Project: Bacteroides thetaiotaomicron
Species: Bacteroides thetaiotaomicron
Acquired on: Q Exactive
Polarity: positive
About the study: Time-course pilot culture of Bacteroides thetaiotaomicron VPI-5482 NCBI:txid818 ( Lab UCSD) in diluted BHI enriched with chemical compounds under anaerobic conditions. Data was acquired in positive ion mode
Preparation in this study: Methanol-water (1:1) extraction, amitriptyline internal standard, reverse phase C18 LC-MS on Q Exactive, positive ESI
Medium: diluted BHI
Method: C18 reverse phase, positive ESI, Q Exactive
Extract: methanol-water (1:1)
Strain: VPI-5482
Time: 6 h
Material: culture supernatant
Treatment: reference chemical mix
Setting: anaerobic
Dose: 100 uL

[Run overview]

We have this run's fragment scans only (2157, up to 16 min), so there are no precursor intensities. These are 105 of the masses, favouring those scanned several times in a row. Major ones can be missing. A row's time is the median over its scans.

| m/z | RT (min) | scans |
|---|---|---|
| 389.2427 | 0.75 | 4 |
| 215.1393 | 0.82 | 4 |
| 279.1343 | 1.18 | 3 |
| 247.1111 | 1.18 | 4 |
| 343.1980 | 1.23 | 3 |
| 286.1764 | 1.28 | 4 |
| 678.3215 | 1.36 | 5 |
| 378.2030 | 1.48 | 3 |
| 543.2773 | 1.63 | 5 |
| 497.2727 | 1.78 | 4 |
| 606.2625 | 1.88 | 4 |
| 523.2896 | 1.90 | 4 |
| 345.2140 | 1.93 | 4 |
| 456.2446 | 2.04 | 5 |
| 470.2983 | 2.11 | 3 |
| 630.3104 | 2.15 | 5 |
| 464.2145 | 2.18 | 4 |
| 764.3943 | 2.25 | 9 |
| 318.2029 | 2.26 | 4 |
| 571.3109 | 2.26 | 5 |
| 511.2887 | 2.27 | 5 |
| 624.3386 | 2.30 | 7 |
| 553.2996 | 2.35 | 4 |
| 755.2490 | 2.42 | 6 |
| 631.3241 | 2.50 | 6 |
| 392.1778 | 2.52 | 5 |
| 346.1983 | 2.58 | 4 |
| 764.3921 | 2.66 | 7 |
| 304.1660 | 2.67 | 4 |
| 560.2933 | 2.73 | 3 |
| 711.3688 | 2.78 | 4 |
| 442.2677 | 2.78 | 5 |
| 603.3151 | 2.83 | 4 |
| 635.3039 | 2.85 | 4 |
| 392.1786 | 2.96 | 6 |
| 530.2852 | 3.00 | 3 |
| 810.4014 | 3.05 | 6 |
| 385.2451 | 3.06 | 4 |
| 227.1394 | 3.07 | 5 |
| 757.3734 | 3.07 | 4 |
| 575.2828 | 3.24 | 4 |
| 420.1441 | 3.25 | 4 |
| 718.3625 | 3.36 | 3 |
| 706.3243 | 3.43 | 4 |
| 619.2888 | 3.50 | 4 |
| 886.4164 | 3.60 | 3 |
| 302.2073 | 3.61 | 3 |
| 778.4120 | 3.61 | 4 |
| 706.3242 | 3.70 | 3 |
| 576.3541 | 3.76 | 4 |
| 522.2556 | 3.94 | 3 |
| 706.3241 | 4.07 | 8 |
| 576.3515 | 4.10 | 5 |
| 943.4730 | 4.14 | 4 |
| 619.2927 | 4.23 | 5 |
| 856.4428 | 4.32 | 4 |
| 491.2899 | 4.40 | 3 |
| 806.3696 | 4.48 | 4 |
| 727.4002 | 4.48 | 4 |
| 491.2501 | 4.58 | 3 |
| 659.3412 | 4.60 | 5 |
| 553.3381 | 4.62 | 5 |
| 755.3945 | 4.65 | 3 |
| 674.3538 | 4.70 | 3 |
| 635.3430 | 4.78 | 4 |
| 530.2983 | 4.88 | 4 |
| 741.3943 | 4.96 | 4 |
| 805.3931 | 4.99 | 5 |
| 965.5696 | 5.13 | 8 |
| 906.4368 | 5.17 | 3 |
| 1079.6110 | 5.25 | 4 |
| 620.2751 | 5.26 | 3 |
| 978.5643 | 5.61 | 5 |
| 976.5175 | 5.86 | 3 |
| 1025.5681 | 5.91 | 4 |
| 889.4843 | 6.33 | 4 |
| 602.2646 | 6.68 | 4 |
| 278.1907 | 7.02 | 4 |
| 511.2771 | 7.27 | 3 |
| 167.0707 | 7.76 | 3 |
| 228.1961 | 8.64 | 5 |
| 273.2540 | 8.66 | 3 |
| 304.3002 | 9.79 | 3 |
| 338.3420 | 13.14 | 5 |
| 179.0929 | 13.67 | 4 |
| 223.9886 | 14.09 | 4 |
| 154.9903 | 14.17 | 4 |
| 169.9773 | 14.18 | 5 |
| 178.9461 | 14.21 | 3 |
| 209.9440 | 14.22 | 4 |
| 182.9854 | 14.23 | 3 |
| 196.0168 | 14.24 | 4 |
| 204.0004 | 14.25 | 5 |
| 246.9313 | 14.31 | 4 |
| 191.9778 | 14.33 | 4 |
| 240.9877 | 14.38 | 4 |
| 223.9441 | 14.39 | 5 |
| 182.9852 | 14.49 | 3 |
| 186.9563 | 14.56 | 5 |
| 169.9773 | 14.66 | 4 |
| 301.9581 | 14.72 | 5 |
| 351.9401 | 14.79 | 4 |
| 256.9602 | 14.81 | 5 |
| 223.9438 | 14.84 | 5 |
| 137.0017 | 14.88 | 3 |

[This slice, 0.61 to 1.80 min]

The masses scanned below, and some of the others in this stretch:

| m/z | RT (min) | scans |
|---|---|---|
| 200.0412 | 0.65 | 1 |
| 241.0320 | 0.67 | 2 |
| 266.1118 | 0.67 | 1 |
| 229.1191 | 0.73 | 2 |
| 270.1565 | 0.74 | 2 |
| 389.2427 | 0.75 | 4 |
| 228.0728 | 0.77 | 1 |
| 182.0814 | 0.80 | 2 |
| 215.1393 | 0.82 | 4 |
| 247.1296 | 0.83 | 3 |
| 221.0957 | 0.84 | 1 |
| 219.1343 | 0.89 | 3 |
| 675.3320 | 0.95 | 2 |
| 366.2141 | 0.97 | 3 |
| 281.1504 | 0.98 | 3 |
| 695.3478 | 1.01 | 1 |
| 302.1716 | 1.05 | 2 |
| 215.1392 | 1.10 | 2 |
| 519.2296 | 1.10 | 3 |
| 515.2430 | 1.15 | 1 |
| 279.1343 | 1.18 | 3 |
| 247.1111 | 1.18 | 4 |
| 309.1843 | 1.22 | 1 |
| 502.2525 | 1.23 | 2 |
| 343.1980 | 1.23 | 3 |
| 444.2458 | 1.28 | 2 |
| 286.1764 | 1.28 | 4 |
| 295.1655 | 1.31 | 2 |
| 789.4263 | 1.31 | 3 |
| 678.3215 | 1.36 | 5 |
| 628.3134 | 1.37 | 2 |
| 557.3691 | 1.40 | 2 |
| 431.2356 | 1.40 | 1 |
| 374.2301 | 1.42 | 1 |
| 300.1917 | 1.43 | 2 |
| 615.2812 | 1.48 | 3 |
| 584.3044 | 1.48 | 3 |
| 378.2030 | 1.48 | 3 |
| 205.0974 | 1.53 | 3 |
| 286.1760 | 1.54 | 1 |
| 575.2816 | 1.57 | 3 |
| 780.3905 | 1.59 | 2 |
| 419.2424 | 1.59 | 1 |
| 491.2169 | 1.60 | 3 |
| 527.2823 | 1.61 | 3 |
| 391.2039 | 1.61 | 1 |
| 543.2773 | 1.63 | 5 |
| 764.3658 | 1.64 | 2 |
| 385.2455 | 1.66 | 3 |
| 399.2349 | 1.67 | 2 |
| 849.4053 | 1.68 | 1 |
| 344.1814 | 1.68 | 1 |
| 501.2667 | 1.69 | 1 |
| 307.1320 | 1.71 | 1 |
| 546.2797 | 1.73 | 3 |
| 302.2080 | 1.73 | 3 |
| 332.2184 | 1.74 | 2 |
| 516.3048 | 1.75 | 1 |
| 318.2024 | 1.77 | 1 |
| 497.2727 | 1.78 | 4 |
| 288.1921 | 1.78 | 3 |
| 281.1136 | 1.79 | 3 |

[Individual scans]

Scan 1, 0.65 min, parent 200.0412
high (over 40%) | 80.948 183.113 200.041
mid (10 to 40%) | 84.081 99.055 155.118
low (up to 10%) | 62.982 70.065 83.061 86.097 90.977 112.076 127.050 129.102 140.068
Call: By mass alone: 127.050 C5H7N2O2+.

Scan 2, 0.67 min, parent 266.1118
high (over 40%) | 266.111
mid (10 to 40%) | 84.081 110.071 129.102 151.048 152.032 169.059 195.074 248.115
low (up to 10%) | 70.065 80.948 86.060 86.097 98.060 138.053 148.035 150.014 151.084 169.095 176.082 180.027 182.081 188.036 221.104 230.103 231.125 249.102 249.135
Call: Best ion formula, uncertain: C10H17N3NaO4+.

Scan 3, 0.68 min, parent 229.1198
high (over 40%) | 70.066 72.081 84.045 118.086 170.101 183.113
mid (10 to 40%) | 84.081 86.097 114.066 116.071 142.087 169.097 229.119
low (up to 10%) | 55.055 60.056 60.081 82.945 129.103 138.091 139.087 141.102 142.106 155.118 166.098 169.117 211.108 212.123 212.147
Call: Mass differences fit CH2O2 to 183.113. By mass alone: 118.086 C5H12NO2+, 84.081 C5H10N+, 84.045 C4H6NO+, 72.081 C4H10N+, 70.066 C4H8N+. Possible markers: 84.081 (lysine or pipecolate immonium), 84.045 (glutamate or glutamine fragment), 70.066 (proline immonium).

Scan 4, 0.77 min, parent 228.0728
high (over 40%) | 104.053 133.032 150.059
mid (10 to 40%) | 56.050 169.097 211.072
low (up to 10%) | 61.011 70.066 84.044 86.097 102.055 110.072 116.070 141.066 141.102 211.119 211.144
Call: Formula candidates: C7H18NO3S2+, score 0.17. By mass alone: 102.055 C4H8NO2+.

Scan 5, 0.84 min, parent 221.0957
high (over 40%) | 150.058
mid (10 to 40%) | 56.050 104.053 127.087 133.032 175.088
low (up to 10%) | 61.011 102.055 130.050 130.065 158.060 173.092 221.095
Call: [M+H]+ of C8H16N2O3S; probably Alanyl-methionine, CSCCC(NC(=O)C(C)N)C(=O)O or a near isomer. Class: Carboxylic acids and derivatives.

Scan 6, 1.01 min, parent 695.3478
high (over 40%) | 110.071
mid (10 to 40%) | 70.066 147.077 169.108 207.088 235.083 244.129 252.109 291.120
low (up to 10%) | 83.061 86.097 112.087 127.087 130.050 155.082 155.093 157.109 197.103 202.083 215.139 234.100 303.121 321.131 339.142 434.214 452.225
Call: Likely formula C29H46N10O10 ([M+H]+, ion C29H47N10O10+).

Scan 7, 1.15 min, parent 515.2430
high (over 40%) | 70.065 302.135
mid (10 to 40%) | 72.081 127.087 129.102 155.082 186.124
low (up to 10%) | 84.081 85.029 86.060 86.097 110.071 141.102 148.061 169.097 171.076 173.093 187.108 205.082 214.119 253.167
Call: By mass alone: 155.082 C7H11N2O2+, 129.102 C6H13N2O+, 127.087 C6H11N2O+, 72.081 C4H10N+, 70.065 C4H8N+. Possible markers: 70.065 (proline immonium).

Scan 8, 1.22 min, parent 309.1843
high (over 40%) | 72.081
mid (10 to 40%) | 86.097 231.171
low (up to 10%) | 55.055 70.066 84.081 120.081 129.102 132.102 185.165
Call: Formula candidates: C13H29N2O4S+, score 0.68. Top candidate: [M+H]+ of C13H28N2O4S. By mass alone: 132.102 C6H14NO2+, 86.097 C5H12N+, 72.081 C4H10N+.

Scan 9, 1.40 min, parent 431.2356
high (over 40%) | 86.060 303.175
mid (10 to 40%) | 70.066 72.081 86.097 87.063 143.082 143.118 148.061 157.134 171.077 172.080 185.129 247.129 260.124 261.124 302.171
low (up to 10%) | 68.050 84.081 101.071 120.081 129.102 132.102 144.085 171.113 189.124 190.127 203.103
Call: By mass alone: 171.077 C7H11N2O3+, 143.082 C6H11N2O2+, 86.097 C5H12N+, 86.060 C4H8NO+, 72.081 C4H10N+. Possible markers: 86.097 (leucine or isoleucine immonium).

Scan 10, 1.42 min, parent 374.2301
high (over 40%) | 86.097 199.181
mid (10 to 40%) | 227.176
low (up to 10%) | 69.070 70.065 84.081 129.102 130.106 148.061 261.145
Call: [M+H]+ of C17H31N3O6; a weak lead is Ile-Ile-Glu, CCC(C)C(N)C(=O)NC(C(=O)NC(CCC(=O)O)C(=O)O)C(C)CC or something close to it.
Ranked candidates for C17H31N3O6 [M+H]+:
- Ile-Ile-Glu, CCC(C)C(N)C(=O)NC(C(=O)NC(CCC(=O)O)C(=O)O)C(C)CC (17%)
- Leu-Leu-Glu, CC(C)CC(N)C(=O)NC(CC(C)C)C(=O)NC(CCC(=O)O)C(=O)O (10%)
- Ile-Leu-Glu, CCC(C)C(N)C(=O)NC(CC(C)C)C(=O)NC(CCC(=O)O)C(=O)O (7%)
- Leu-Ile-Glu, CCC(C)C(NC(=O)C(N)CC(C)C)C(=O)NC(CCC(=O)O)C(=O)O (5%)
- other (61%)

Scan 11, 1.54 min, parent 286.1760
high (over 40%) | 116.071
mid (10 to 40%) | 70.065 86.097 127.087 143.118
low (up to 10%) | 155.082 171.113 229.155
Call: [M+H]+ of C13H23N3O4; a weak lead is Ala-Val-Pro, CC(N)C(=O)NC(C(=O)N1CCCC1C(=O)O)C(C)C or something close to it. Class: Carboxylic acids and derivatives.

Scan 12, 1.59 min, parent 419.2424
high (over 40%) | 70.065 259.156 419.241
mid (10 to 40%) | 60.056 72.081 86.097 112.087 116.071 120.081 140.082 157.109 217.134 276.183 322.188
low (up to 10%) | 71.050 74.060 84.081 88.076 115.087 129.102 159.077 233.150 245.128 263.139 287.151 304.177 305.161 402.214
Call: [M+H]+ of C20H30N6O4; probably Arg-Phe-Pro, NC(N)=NCCCC(N)C(=O)NC(Cc1ccccc1)C(=O)N1CCCC1C(=O)O or a near isomer. Class: Carboxylic acids and derivatives.

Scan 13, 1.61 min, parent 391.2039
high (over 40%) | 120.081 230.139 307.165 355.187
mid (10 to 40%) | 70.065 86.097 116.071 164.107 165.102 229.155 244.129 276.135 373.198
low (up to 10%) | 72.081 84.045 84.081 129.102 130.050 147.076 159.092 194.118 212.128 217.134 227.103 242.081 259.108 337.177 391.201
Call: By mass alone: 165.102 C9H13N2O+, 120.081 C8H10N+, 116.071 C5H10NO2+, 86.097 C5H12N+, 70.065 C4H8N+. Possible markers: 120.081 (phenylalanine immonium), 70.065 (proline immonium).

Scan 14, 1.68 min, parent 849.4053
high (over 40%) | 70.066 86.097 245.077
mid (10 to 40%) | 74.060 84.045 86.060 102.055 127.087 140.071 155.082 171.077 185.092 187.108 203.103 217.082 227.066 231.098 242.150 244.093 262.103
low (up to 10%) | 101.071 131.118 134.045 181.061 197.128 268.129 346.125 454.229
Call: By mass alone: 127.087 C6H11N2O+, 86.097 C5H12N+, 84.045 C4H6NO+, 74.060 C3H8NO+, 70.066 C4H8N+. Possible markers: 86.097 (leucine or isoleucine immonium), 84.045 (glutamate or glutamine fragment), 70.066 (proline immonium).

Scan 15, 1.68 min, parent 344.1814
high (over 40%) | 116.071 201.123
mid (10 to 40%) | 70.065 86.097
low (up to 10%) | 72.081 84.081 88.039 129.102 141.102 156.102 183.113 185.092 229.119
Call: [M+H]+ of C15H25N3O6; a weak lead is Asp-Ile-Pro, CCC(C)C(NC(=O)C(N)CC(=O)O)C(=O)N1CCCC1C(=O)O or something close to it. Class: Carboxylic acids and derivatives.

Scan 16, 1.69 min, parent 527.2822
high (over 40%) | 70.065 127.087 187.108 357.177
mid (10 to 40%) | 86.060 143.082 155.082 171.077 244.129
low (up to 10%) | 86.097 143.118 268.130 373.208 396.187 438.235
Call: Likely formula C23H38N6O8 ([M+H]+, ion C23H39N6O8+).

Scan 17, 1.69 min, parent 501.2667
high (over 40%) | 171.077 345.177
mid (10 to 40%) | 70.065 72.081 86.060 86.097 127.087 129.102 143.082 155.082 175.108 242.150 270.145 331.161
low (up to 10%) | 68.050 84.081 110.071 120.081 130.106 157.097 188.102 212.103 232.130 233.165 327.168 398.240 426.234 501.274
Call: Best ion formula, uncertain: C21H37N6O8+.

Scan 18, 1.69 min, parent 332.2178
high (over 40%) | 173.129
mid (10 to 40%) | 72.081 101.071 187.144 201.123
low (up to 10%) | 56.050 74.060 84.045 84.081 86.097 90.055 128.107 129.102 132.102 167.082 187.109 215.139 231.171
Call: Likely formula C15H29N3O5 ([M+H]+, ion C15H30N3O5+).
Ranked candidates for C15H29N3O5 [M+H]+:
- Thr-Val-Leu, CC(C)CC(NC(=O)C(NC(=O)C(N)C(C)O)C(C)C)C(=O)O (20%)
- Thr-Val-Ile, CCC(C)C(NC(=O)C(NC(=O)C(N)C(C)O)C(C)C)C(=O)O (14%)
- other (66%)

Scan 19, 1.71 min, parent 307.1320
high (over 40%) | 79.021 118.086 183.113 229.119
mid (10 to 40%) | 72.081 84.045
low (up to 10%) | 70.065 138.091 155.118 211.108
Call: Formula candidates: C12H23N2O5S+, score 0.36. By mass alone: 118.086 C5H12NO2+, 84.045 C4H6NO+, 72.081 C4H10N+. Possible markers: 84.045 (glutamate or glutamine fragment).

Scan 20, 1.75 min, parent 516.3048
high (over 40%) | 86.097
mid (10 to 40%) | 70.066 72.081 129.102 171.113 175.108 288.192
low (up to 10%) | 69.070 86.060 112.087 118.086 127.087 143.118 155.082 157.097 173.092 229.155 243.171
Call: Formula candidates: C26H43N3NaO6+, score 0.15. By mass alone: 171.113 C8H15N2O2+, 129.102 C6H13N2O+, 86.097 C5H12N+, 72.081 C4H10N+, 70.066 C4H8N+. Possible markers: 86.097 (leucine or isoleucine immonium), 70.066 (proline immonium).

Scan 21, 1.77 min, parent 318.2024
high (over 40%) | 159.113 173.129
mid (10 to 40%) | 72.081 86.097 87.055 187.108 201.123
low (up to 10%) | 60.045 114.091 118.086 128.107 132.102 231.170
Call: Likely formula C14H27N3O5 ([M+H]+, ion C14H28N3O5+). Class: Carboxylic acids and derivatives.
Ranked candidates for C14H27N3O5 [M+H]+:
- Ser-Val-Ile, CCC(C)C(NC(=O)C(NC(=O)C(N)CO)C(C)C)C(=O)O (20%)
- Ser-Val-Leu, CC(C)CC(NC(=O)C(NC(=O)C(N)CO)C(C)C)C(=O)O (15%)
- Ser-Leu-Val, CC(C)CC(NC(=O)C(N)CO)C(=O)NC(C(=O)O)C(C)C (7%)
- other (58%)

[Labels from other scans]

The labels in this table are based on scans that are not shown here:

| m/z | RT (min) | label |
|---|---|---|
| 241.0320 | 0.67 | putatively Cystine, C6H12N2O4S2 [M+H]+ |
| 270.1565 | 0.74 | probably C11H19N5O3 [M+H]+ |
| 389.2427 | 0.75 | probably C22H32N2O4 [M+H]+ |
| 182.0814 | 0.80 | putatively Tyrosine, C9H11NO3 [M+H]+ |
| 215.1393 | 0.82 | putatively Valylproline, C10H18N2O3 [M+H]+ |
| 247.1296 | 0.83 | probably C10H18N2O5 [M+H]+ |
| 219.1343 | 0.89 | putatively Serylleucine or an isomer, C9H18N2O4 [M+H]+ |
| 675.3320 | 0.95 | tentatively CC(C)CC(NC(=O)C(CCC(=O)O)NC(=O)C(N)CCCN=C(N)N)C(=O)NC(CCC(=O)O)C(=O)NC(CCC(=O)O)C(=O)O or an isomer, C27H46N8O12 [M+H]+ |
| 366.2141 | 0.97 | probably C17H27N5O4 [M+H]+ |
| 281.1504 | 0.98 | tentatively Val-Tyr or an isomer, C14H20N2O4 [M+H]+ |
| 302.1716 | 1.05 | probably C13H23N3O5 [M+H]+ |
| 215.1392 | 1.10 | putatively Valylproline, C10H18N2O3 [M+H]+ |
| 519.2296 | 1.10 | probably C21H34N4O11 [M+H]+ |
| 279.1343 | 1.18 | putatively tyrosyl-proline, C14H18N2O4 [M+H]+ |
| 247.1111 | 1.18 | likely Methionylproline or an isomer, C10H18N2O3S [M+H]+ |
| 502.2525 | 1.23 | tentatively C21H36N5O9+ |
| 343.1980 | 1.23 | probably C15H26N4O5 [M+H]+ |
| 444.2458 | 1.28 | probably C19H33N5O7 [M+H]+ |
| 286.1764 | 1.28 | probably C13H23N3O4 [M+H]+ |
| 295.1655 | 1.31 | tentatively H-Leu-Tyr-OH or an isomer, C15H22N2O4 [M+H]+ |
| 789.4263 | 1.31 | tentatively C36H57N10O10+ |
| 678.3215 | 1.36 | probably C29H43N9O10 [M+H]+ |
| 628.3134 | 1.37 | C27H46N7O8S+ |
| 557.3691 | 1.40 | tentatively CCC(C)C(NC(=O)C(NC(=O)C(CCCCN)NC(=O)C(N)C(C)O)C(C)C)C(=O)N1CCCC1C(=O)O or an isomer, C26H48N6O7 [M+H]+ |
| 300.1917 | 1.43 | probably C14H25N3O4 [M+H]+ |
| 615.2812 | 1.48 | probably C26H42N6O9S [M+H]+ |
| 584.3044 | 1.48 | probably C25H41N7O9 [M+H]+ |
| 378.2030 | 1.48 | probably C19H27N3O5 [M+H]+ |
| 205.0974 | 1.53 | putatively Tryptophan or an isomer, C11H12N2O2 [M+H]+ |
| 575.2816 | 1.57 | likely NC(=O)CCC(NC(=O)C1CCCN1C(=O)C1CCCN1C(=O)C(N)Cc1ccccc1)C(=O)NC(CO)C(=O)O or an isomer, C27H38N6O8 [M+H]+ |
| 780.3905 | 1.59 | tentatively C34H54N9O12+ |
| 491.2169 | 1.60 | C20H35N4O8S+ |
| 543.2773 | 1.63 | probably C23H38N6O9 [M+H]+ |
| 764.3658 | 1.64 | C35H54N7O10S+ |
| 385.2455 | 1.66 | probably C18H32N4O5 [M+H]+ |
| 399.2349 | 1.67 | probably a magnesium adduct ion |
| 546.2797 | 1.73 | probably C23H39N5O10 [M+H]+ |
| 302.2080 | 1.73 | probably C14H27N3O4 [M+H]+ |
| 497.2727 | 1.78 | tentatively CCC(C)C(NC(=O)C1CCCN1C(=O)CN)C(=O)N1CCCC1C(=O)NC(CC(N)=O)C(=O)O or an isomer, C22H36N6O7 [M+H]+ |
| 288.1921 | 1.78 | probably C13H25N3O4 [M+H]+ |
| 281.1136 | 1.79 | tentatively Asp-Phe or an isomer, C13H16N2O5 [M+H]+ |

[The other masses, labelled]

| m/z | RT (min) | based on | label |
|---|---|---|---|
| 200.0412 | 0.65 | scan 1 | not assigned |
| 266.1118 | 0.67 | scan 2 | tentatively C10H17N3NaO4+ |
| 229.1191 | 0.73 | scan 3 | not assigned |
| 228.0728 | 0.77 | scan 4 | not assigned |
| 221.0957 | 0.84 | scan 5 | likely Alanyl-methionine or an isomer, C8H16N2O3S [M+H]+ |
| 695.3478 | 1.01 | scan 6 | probably C29H46N10O10 [M+H]+ |
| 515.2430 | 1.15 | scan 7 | not assigned |
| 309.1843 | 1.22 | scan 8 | not assigned |
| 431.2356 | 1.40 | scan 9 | not assigned |
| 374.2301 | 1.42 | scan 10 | tentatively Ile-Ile-Glu or an isomer, C17H31N3O6 [M+H]+ |
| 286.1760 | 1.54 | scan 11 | tentatively Ala-Val-Pro or an isomer, C13H23N3O4 [M+H]+ |
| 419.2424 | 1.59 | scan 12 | likely Arg-Phe-Pro or an isomer, C20H30N6O4 [M+H]+ |
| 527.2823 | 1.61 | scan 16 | probably C23H38N6O8 [M+H]+ |
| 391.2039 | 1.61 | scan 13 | not assigned |
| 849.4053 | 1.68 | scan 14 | not assigned |
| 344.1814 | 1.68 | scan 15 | tentatively Asp-Ile-Pro or an isomer, C15H25N3O6 [M+H]+ |
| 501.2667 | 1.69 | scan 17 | tentatively C21H37N6O8+ |
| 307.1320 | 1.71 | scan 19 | not assigned |
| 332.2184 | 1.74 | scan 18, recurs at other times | probably C15H29N3O5 [M+H]+ (perhaps background, or a peak's tail) |
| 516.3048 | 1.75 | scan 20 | not assigned |
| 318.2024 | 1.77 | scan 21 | probably C14H27N3O5 [M+H]+ |